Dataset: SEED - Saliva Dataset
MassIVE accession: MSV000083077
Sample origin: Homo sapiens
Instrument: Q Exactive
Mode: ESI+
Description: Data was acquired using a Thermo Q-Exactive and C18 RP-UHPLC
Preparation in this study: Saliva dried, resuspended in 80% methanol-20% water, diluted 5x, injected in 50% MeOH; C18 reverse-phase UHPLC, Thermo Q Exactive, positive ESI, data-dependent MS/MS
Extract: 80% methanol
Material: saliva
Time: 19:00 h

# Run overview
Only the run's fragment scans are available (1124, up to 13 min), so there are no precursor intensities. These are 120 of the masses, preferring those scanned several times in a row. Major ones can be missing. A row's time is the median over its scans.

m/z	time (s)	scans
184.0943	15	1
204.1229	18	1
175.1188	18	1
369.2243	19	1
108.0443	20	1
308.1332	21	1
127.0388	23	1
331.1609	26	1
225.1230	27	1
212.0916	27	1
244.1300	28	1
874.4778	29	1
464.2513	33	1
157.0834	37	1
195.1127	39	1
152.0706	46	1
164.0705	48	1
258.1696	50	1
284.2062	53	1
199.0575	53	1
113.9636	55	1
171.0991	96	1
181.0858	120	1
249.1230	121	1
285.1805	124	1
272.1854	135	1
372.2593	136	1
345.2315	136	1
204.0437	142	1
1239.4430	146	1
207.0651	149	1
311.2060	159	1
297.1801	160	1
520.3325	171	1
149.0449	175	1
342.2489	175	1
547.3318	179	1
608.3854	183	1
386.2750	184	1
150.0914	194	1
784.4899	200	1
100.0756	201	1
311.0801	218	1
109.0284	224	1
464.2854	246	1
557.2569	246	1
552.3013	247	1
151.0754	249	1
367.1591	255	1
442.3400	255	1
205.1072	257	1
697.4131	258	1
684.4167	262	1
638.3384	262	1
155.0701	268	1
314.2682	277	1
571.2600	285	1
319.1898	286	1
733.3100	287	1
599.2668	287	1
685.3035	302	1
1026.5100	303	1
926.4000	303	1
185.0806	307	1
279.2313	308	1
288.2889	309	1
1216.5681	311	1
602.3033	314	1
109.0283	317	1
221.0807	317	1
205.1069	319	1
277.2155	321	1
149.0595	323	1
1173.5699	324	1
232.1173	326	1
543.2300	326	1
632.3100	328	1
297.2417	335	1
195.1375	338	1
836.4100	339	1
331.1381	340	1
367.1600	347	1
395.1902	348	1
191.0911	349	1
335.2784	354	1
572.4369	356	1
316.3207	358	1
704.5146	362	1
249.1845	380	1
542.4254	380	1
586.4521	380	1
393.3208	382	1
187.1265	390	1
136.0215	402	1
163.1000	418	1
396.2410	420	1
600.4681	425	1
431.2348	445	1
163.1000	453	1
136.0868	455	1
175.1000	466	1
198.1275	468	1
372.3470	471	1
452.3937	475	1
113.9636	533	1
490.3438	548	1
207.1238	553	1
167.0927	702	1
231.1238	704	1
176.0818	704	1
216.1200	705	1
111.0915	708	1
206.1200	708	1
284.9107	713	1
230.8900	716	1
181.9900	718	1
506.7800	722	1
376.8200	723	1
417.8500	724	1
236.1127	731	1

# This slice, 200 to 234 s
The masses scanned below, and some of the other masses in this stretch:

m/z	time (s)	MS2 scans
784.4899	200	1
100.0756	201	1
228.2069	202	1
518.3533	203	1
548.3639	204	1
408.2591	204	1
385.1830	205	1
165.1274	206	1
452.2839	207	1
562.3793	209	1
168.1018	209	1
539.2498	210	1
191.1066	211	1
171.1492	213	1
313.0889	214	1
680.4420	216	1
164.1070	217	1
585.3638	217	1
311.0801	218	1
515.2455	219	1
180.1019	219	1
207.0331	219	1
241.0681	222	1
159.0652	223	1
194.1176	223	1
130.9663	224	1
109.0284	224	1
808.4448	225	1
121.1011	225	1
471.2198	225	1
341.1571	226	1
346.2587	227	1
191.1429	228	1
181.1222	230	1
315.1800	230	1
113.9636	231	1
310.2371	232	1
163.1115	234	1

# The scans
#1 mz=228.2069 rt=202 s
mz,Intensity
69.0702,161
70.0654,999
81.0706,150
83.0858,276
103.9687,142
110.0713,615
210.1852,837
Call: Best ion formula, uncertain: C12H26N3O+. This scan alone may not settle the call. Confidence 0.70.
Peak assignments: m/z 110.0713 C5H8N3+; m/z 83.0858 C6H11+; m/z 81.0706 C6H9+; m/z 70.0654 C4H8N+; m/z 69.0702 C5H9+

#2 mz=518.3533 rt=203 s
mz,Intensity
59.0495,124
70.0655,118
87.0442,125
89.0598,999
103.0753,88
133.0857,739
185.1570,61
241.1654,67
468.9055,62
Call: C23H52NO11+; most likely C23H48O11 as [M+NH4]+. No structure assigned. Confidence 0.95. Likely class: Organooxygen compounds.
Peak assignments: m/z 133.0857 C6H13O3+; m/z 103.0753 C5H11O2+; m/z 89.0598 C4H9O2+; m/z 87.0442 C4H7O2+; m/z 59.0495 C3H7O+

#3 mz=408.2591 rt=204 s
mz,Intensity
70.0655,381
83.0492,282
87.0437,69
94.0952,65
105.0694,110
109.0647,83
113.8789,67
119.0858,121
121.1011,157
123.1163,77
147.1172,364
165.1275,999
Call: Level 4: C19H38NO8+.
Peak assignments: m/z 165.1275 C11H17O+; m/z 147.1172 C11H15+; m/z 123.1163 C9H15+; m/z 121.1011 C9H13+; m/z 119.0858 C9H11+; m/z 109.0647 C7H9O+; m/z 105.0694 C8H9+; m/z 87.0437 C4H7O2+; m/z 83.0492 C5H7O+

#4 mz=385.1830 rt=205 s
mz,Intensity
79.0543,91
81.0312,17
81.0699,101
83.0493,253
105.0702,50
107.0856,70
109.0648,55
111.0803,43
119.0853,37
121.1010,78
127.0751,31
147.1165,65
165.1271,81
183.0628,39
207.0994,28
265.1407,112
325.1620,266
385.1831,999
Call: Best ion formula, uncertain: C17H30NaO8+. Confidence 0.69.
Peak assignments: m/z 385.1831 precursor; m/z 325.1620 C15H26NaO6+ (C2H4O2 lost); m/z 265.1407 C13H22NaO4+; m/z 207.0994 C10H16NaO3+; m/z 183.0628 C7H12NaO4+; m/z 165.1271 C11H17O+; m/z 147.1165 C11H15+; m/z 127.0751 C7H11O2+; m/z 121.1010 C9H13+; m/z 119.0853 C9H11+; m/z 111.0803 C7H11O+; m/z 109.0648 C7H9O+; m/z 107.0856 C8H11+; m/z 105.0702 C8H9+; m/z 83.0493 C5H7O+; m/z 81.0699 C6H9+; m/z 81.0312 C3H6NaO+; m/z 79.0543 C6H7+

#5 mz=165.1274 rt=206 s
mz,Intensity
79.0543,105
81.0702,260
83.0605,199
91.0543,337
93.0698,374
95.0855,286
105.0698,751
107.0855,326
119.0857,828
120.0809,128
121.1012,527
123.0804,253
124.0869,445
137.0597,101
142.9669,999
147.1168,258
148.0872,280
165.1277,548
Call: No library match. No confident formula. Precursor loses H2O to 147.1168, C3H6 to 123.0804, C2H6O to 119.0857. Fragments with one fitting formula: 147.1168 C11H15+, 124.0869 C6H10N3+, 123.0804 C8H11O+, 121.1012 C9H13+, 120.0809 C8H10N+, 119.0857 C9H11+, 107.0855 C8H11+, 105.0698 C8H9+, 95.0855 C7H11+, 93.0698 C7H9+, 91.0543 C7H7+, 81.0702 C6H9+, 79.0543 C6H7+.

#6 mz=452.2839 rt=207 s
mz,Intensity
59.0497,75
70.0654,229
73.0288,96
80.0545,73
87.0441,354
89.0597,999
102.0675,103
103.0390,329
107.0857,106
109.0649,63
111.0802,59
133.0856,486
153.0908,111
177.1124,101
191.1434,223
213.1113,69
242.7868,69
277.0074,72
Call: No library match. Candidate ion formulas, none certain: C21H42NO9+, score 0.36. Fragments with one fitting formula: 133.0856 C6H13O3+, 111.0802 C7H11O+, 109.0649 C7H9O+, 107.0857 C8H11+, 103.0390 C4H7O3+, 89.0597 C4H9O2+, 87.0441 C4H7O2+, 73.0288 C3H5O2+, 70.0654 C4H8N+, 59.0497 C3H7O+.

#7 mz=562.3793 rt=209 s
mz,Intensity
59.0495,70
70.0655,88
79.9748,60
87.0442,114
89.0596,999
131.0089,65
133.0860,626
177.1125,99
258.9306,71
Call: C25H56NO12+; most likely C25H52O12 as [M+NH4]+. No structure assigned. Confidence 0.97. Likely class: Organooxygen compounds.
Peak assignments: m/z 177.1125 C8H17O4+; m/z 133.0860 C6H13O3+; m/z 89.0596 C4H9O2+; m/z 87.0442 C4H7O2+; m/z 59.0495 C3H7O+
Possible structures for C25H52O12 [M+NH4]+ (probability): CC(C)OCCOCCOCCOCCOCCOCCOCCOCCOCCOCCOCCO: 0.06; CCOCCOCCOCCOCCOCCOCCOCCOCCOCCOCCOCCOC: 0.05; CC(COCCOCCOCCOCCOCCO)OCC(C)OCC(C)OCCOCCOCCO (in silico): 0.04; not listed: 0.85

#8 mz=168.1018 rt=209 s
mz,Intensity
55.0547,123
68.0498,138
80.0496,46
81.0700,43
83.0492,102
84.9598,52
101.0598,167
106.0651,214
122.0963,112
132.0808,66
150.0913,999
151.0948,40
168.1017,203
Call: C9H14NO2+; most likely C9H13NO2 as [M+H]+. No structure assigned. Confidence 0.99.
Peak assignments: m/z 168.1017 precursor; m/z 150.0913 C9H12NO+ (H2O lost); m/z 132.0808 C9H10N+ (2 H2O lost); m/z 122.0963 C8H12N+ (CH2O2 lost); m/z 106.0651 C7H8N+ (C2H6O2 lost); m/z 101.0598 C5H9O2+ (C4H5N lost); m/z 83.0492 C5H7O+ (C4H7NO lost); m/z 81.0700 C6H9+ (C3H5NO2 lost); m/z 80.0496 C5H6N+ (C4H8O2 lost); m/z 68.0498 C4H6N+; m/z 55.0547 C4H7+
Possible structures for C9H13NO2 [M+H]+ (probability): 5-pyrrol-1-ylpentanoic acid, O=C(O)CCCCn1cccc1: 0.45; 3-methyl-4-(1H-pyrrol-2-yl)butanoic acid, CC(CC(=O)O)Cc1ccc[nH]1: 0.07; 3-methyl-4-(1H-pyrrol-3-yl)butanoic acid, CC(CC(=O)O)Cc1cc[nH]c1: 0.05; 3-methyl-4-pyrrol-1-ylbutanoic acid, CC(CC(=O)O)Cn1cccc1: 0.04; not listed: 0.39

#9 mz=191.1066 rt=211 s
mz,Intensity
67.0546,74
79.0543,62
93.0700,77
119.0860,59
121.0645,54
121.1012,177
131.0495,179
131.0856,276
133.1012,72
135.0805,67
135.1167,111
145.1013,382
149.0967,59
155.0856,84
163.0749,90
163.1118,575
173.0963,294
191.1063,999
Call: Ion formula C12H15O2+; adduct and structure open. Confidence 1.00.
Peak assignments: m/z 191.1063 precursor; m/z 173.0963 C12H13O+ (H2O lost); m/z 163.1118 C11H15O+ (CO lost); m/z 163.0749 C10H11O2+ (C2H4 lost); m/z 155.0856 C12H11+ (2 H2O lost); m/z 149.0967 C10H13O+ (C2H2O lost); m/z 145.1013 C11H13+ (CH2O2 lost); m/z 135.1167 C10H15+ (C2O2 lost); m/z 135.0805 C9H11O+ (C3H4O lost); m/z 133.1012 C10H13+ (C2H2O2 lost); m/z 131.0856 C10H11+ (C2H4O2 lost); m/z 131.0495 C9H7O+ (C3H8O lost); m/z 121.1012 C9H13+ (C3H2O2 lost); m/z 121.0645 C8H9O+ (C4H6O lost); m/z 119.0860 C9H11+ (C3H4O2 lost); m/z 93.0700 C7H9+ (C5H6O2 lost); m/z 79.0543 C6H7+; m/z 67.0546 C5H7+

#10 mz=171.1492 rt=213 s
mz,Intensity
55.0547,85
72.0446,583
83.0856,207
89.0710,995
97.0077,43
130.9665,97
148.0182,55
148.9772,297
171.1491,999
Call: C9H19N2O+; most likely C9H18N2O as [M+H]+. No structure assigned. Confidence 0.89.
Peak assignments: m/z 171.1491 precursor; m/z 89.0710 C3H9N2O+ (C6H10 lost); m/z 83.0856 C6H11+ (C3H8N2O lost); m/z 72.0446 C3H6NO+ (C6H13N lost); m/z 55.0547 C4H7+
Possible structures for C9H18N2O [M+H]+ (probability): 3-Cyclohexyl-1,1-dimethylurea, CN(C)C(=O)NC1CCCCC1: 0.50; not listed: 0.50

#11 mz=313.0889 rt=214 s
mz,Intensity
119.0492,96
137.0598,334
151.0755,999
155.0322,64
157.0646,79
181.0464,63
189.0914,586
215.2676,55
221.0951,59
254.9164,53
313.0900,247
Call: C12H18NaO8+; most likely C12H18O8 as [M+Na]+. No structure assigned. Confidence 0.92.
Peak assignments: m/z 313.0900 precursor; m/z 181.0464 C7H10NaO4+; m/z 157.0646 C11H9O+; m/z 155.0322 C5H8NaO4+; m/z 151.0755 C9H11O2+; m/z 137.0598 C8H9O2+; m/z 119.0492 C8H7O+
Possible structures for C12H18O8 [M+Na]+ (probability): COC(=O)CCC(=O)OCCOC(=O)CCC(=O)OC: 0.19; 2-(2-acetyloxypropanoyloxy)ethyl 2-acetyloxypropanoate, CC(=O)OC(C)C(=O)OCCOC(=O)C(C)OC(C)=O: 0.18; 2,3-diacetyloxypropyl 2-acetyloxypropanoate, CC(=O)OCC(COC(=O)C(C)OC(C)=O)OC(C)=O: 0.11; 5-[2-(4-carboxybutanoyloxy)ethoxy]-5-oxopentanoic acid, O=C(O)CCCC(=O)OCCOC(=O)CCCC(=O)O: 0.07; 2-(3-acetyloxypropanoyloxy)ethyl 3-acetyloxypropanoate, CC(=O)OCCC(=O)OCCOC(=O)CCOC(C)=O: 0.04; not listed: 0.41

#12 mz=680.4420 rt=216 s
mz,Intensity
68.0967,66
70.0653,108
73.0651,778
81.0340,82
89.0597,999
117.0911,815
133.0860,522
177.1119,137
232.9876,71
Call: Tentatively CCOCCOCCOCCOCCOCCOCCOCCOCCOCCOCCOCCOCCOCCOCCO (C30H62O15, [M+NH4]+). Confidence 0.67.
Peak assignments: m/z 177.1119 C8H17O4+; m/z 133.0860 C6H13O3+; m/z 117.0911 C6H13O2+; m/z 89.0597 C4H9O2+; m/z 81.0340 C5H5O+; m/z 73.0651 C4H9O+
Possible structures for C30H62O15 [M+NH4]+ (probability): CCOCCOCCOCCOCCOCCOCCOCCOCCOCCOCCOCCOCCOCCOCCO: 0.67; not listed: 0.33

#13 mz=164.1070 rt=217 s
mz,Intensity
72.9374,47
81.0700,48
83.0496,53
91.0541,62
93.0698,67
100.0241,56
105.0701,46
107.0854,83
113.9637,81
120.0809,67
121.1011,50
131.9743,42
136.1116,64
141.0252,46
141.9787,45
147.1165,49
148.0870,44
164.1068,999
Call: Best ion formula, uncertain: C10H14NO+. Confidence 0.89.
Peak assignments: m/z 164.1068 precursor; m/z 136.1116 C9H14N+ (CO lost); m/z 121.1011 C9H13+ (HNCO lost); m/z 120.0809 C8H10N+ (C2H4O lost); m/z 107.0854 C8H11+ (C2H3NO lost); m/z 105.0701 C8H9+ (C2H5NO lost); m/z 93.0698 C7H9+ (C3H5NO lost); m/z 91.0541 C7H7+ (C3H7NO lost); m/z 83.0496 C5H7O+ (C5H7N lost); m/z 81.0700 C6H9+ (C4H5NO lost)
Possible structures for C10H13NO [M+H]+ (probability): 2,5-dimethyl-6,7-dihydro-3H-isoindol-1-one, CC1=CC2=C(CC1)C(=O)N(C)C2: 0.08; 2,6-dimethyl-5,6-dihydro-3H-isoindol-1-one, CC1C=C2C(=O)N(C)CC2=CC1: 0.06; 2,7-dimethyl-5,6-dihydro-3H-isoindol-1-one, CC1=C2C(=O)N(C)CC2=CCC1: 0.04; 2,4-dimethyl-4,7-dihydro-3H-cyclopenta[c]pyridin-1-one, CC1CN(C)C(=O)C2=C1C=CC2: 0.04; CC1(C)C2Cc3nocc3C1C2: 0.03; not listed: 0.75

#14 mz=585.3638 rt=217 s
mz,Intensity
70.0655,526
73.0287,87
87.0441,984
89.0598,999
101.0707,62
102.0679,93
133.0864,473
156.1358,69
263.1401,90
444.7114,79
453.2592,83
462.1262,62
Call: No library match. Candidate ion formulas, none certain: C30H54N2O7P+, score 0.12. Fragments with one fitting formula: 133.0864 C6H13O3+, 101.0707 C4H9N2O+, 89.0598 C4H9O2+, 87.0441 C4H7O2+, 73.0287 C3H5O2+, 70.0655 C4H8N+.

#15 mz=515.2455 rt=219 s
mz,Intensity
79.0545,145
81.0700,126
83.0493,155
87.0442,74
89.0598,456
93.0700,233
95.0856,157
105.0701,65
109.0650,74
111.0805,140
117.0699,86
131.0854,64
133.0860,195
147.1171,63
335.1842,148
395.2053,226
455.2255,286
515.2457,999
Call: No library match. Candidate ion formulas, none certain: C29H39O6S+, score 0.50. If C29H39O6S+: assigned product ions: 455.2255 C27H35O4S+, 395.2053 C25H31O2S+, 335.1842 C19H27O5+, 147.1171 C11H15+, 131.0854 C10H11+, 117.0699 C9H9+, 111.0805 C7H11O+, 109.0650 C7H9O+, 105.0701 C8H9+, 95.0856 C7H11+, 93.0700 C7H9+, 87.0442 C4H7O2+, 83.0493 C5H7O+, 81.0700 C6H9+, 79.0545 C6H7+. Precursor loses C2H4O2 to 455.2255.

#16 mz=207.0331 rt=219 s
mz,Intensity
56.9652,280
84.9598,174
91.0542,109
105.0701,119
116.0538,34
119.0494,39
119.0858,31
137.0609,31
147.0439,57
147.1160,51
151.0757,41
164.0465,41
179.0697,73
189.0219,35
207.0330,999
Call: Likely calcium adduct ion: CaC9H11O3+. Confidence 0.61.

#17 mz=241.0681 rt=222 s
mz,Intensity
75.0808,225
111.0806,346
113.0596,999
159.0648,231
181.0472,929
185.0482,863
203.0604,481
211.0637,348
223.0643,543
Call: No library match. No confident formula. Precursor loses C2H4O2 to 181.0472. Fragments with one fitting formula: 113.0596 C6H9O2+, 111.0806 C7H11O+, 75.0808 C4H11O+.

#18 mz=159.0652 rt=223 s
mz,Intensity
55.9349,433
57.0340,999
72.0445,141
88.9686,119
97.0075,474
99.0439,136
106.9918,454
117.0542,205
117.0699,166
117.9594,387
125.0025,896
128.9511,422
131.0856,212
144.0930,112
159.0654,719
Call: Ion formula C7H11O4+; adduct and structure open. This scan alone may not settle the call.

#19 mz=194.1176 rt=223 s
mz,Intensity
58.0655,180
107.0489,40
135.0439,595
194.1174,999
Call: Tentatively (4-carboxyphenyl)methyl-trimethylazanium, C[N+](C)(C)Cc1ccc(C(=O)O)cc1 (C11H16NO2, [M]+). Confidence 0.57.
Peak assignments: m/z 194.1174 precursor; m/z 135.0439 C8H7O2+ (C3H9N lost); m/z 107.0489 C7H7O+ (C4H9NO lost); m/z 58.0655 C3H8N+
Possible structures for C11H16NO2 [M]+ (probability): (4-carboxyphenyl)methyl-trimethylazanium, C[N+](C)(C)Cc1ccc(C(=O)O)cc1: 0.57; (3-carboxyphenyl)methyl-trimethylazanium, C[N+](C)(C)Cc1cccc(C(=O)O)c1: 0.06; not listed: 0.37

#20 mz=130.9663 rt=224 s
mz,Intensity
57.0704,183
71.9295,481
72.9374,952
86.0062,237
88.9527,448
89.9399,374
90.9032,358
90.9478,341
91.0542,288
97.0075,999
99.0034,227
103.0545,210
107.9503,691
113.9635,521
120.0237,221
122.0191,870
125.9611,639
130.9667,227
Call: Likely iron adduct ion: FeC2H5NO2+. Confidence 0.97.

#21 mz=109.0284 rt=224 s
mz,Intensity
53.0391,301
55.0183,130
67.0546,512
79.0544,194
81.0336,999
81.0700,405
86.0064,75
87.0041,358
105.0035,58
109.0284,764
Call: Tentatively 5-Hydroxymethyl-2-furancarboxaldehyde, O=Cc1ccc(CO)o1 (C6H6O3, [M+H-H2O]+).

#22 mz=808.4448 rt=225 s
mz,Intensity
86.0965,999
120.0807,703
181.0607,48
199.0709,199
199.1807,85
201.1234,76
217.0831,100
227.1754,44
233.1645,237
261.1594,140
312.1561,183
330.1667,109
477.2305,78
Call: C38H62N7O12+; most likely C38H61N7O12 as [M+H]+. No structure assigned. Confidence 0.86.
Peak assignments: m/z 477.2305 C18H33N6O9+; m/z 261.1594 C15H21N2O2+; m/z 233.1645 C14H21N2O+; m/z 227.1754 C12H23N2O2+; m/z 217.0831 C9H9N6O+; m/z 201.1234 C9H17N2O3+; m/z 199.1807 C11H23N2O+; m/z 199.0709 C8H11N2O4+; m/z 181.0607 C8H9N2O3+; m/z 120.0807 C8H10N+; m/z 86.0965 C5H12N+

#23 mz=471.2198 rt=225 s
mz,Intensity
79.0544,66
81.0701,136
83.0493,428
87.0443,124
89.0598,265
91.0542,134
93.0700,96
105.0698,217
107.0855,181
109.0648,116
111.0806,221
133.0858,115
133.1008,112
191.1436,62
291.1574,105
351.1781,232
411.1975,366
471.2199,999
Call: C21H36NaO10+; most likely C21H36O10 as [M+Na]+. No structure assigned. Another ion of the same compound would help confirm this. Confidence 0.80.
Peak assignments: m/z 471.2199 precursor; m/z 411.1975 C19H32NaO8+ (C2H4O2 lost); m/z 351.1781 C17H28NaO6+; m/z 291.1574 C15H24NaO4+; m/z 191.1436 C13H19O+; m/z 133.1008 C10H13+; m/z 133.0858 C6H13O3+; m/z 111.0806 C7H11O+; m/z 109.0648 C7H9O+; m/z 107.0855 C8H11+; m/z 105.0698 C8H9+; m/z 93.0700 C7H9+; m/z 91.0542 C7H7+; m/z 89.0598 C4H9O2+; m/z 87.0443 C4H7O2+; m/z 83.0493 C5H7O+; m/z 81.0701 C6H9+; m/z 79.0544 C6H7+

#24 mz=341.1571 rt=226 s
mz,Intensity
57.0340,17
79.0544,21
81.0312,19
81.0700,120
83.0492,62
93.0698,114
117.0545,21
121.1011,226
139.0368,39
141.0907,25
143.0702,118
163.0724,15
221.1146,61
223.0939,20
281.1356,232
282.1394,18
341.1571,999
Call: C15H26NaO7+; most likely C15H26O7 as [M+Na]+. No structure assigned. Confidence 0.97.
Peak assignments: m/z 341.1571 precursor; m/z 281.1356 C13H22NaO5+ (C2H4O2 lost); m/z 223.0939 C10H16NaO4+; m/z 221.1146 C11H18NaO3+; m/z 163.0724 C8H12NaO2+; m/z 143.0702 C7H11O3+; m/z 141.0907 C8H13O2+; m/z 139.0368 C5H8NaO3+; m/z 121.1011 C9H13+; m/z 117.0545 C5H9O3+; m/z 93.0698 C7H9+; m/z 83.0492 C5H7O+; m/z 81.0700 C6H9+; m/z 81.0312 C3H6NaO+; m/z 79.0544 C6H7+; m/z 57.0340 C3H5O+

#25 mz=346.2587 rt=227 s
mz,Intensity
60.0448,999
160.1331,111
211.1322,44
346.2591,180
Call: Best ion formula, uncertain: C18H36NO5+. This scan alone may not settle the call. Confidence 0.75.
Peak assignments: m/z 346.2591 precursor; m/z 160.1331 C8H18NO2+; m/z 60.0448 C2H6NO+

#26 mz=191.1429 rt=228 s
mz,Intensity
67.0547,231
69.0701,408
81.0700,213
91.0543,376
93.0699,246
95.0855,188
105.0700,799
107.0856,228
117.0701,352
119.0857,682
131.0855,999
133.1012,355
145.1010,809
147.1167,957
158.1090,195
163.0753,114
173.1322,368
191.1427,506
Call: Ion formula C13H19O+; adduct and structure open. Confidence 1.00.
Peak assignments: m/z 191.1427 precursor; m/z 173.1322 C13H17+ (H2O lost); m/z 158.1090 C12H14+•; m/z 147.1167 C11H15+ (C2H4O lost); m/z 145.1010 C11H13+ (C2H6O lost); m/z 133.1012 C10H13+ (C3H6O lost); m/z 131.0855 C10H11+ (C3H8O lost); m/z 119.0857 C9H11+ (C4H8O lost); m/z 117.0701 C9H9+ (C4H10O lost); m/z 107.0856 C8H11+ (C5H8O lost); m/z 105.0700 C8H9+ (C5H10O lost); m/z 95.0855 C7H11+ (C6H8O lost); m/z 93.0699 C7H9+ (C6H10O lost); m/z 91.0543 C7H7+; m/z 81.0700 C6H9+; m/z 69.0701 C5H9+; m/z 67.0547 C5H7+

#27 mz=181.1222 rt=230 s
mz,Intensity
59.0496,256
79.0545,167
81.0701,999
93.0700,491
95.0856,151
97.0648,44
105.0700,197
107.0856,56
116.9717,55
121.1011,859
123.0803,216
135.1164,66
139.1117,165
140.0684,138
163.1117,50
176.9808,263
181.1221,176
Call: Ion formula C11H17O2+; adduct and structure open. Confidence 0.99.
Peak assignments: m/z 181.1221 precursor; m/z 163.1117 C11H15O+ (H2O lost); m/z 139.1117 C9H15O+ (C2H2O lost); m/z 135.1164 C10H15+ (CH2O2 lost); m/z 123.0803 C8H11O+ (C3H6O lost); m/z 121.1011 C9H13+ (C2H4O2 lost); m/z 107.0856 C8H11+ (C3H6O2 lost); m/z 105.0700 C8H9+ (C3H8O2 lost); m/z 97.0648 C6H9O+ (C5H8O lost); m/z 95.0856 C7H11+ (C4H6O2 lost); m/z 93.0700 C7H9+ (C4H8O2 lost); m/z 81.0701 C6H9+; m/z 79.0545 C6H7+; m/z 59.0496 C3H7O+

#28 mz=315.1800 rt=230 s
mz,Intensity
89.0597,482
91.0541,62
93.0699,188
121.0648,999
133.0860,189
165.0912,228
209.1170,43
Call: Ion formula C16H27O6+; adduct and structure open. Confidence 1.00. Likely class: Phenol ethers.
Peak assignments: m/z 209.1170 C12H17O3+; m/z 165.0912 C10H13O2+; m/z 133.0860 C6H13O3+; m/z 121.0648 C8H9O+; m/z 93.0699 C7H9+; m/z 91.0541 C7H7+; m/z 89.0597 C4H9O2+

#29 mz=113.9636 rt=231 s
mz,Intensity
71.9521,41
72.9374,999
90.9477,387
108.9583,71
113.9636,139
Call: Likely iron adduct ion: FeC2H4NO+. Confidence 0.97.

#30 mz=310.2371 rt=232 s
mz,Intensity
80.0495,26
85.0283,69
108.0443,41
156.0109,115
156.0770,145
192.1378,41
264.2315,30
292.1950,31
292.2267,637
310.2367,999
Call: Best ion formula, uncertain: C18H32NO3+. Another ion of the same compound would help confirm this. Confidence 0.81.
Peak assignments: m/z 310.2367 precursor; m/z 292.2267 C18H30NO2+ (H2O lost); m/z 264.2315 C17H30NO+ (CH2O2 lost); m/z 192.1378 C12H18NO+; m/z 108.0443 C6H6NO+; m/z 85.0283 C4H5O2+; m/z 80.0495 C5H6N+

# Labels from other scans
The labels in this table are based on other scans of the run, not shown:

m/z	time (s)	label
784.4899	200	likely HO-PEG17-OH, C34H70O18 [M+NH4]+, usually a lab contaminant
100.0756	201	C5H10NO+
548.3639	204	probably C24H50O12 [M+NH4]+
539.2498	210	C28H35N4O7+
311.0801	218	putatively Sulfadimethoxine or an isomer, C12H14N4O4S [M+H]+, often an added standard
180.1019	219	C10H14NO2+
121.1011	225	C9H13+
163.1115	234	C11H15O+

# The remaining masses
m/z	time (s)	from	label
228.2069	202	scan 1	tentatively C12H26N3O+
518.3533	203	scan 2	probably C23H48O11 [M+NH4]+
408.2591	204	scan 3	C19H38NO8+
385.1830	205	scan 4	tentatively C17H30NaO8+
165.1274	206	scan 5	unknown
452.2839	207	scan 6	unknown
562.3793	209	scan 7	probably C25H52O12 [M+NH4]+
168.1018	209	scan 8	probably C9H13NO2 [M+H]+
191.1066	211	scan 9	C12H15O2+
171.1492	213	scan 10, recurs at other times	probably C9H18N2O [M+H]+ (perhaps background, or a peak's tail)
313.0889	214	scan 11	probably C12H18O8 [M+Na]+
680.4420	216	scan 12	tentatively CCOCCOCCOCCOCCOCCOCCOCCOCCOCCOCCOCCOCCOCCOCCO, C30H62O15 [M+NH4]+, usually a lab contaminant
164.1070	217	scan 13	tentatively C10H14NO+
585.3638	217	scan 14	unknown
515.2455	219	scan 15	unknown
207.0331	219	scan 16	probably a calcium adduct ion
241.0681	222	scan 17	unknown
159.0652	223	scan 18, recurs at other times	probably C7H11O4+ (perhaps background, or a peak's tail)
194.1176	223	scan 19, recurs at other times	tentatively (4-carboxyphenyl)methyl-trimethylazanium, C11H16NO2 [M]+, usually a lab contaminant (perhaps background, or a peak's tail)
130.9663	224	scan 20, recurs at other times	probably an iron adduct ion (perhaps background, or a peak's tail)
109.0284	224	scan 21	tentatively 5-Hydroxymethyl-2-furancarboxaldehyde, C6H6O3 [M+H-H2O]+
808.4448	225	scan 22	probably C38H61N7O12 [M+H]+
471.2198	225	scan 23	probably C21H36O10 [M+Na]+
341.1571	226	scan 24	probably C15H26O7 [M+Na]+
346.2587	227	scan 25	tentatively C18H36NO5+
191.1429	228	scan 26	C13H19O+
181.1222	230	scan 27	C11H17O2+
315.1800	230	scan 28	C16H27O6+
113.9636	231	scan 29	probably an iron adduct ion
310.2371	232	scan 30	tentatively C18H32NO3+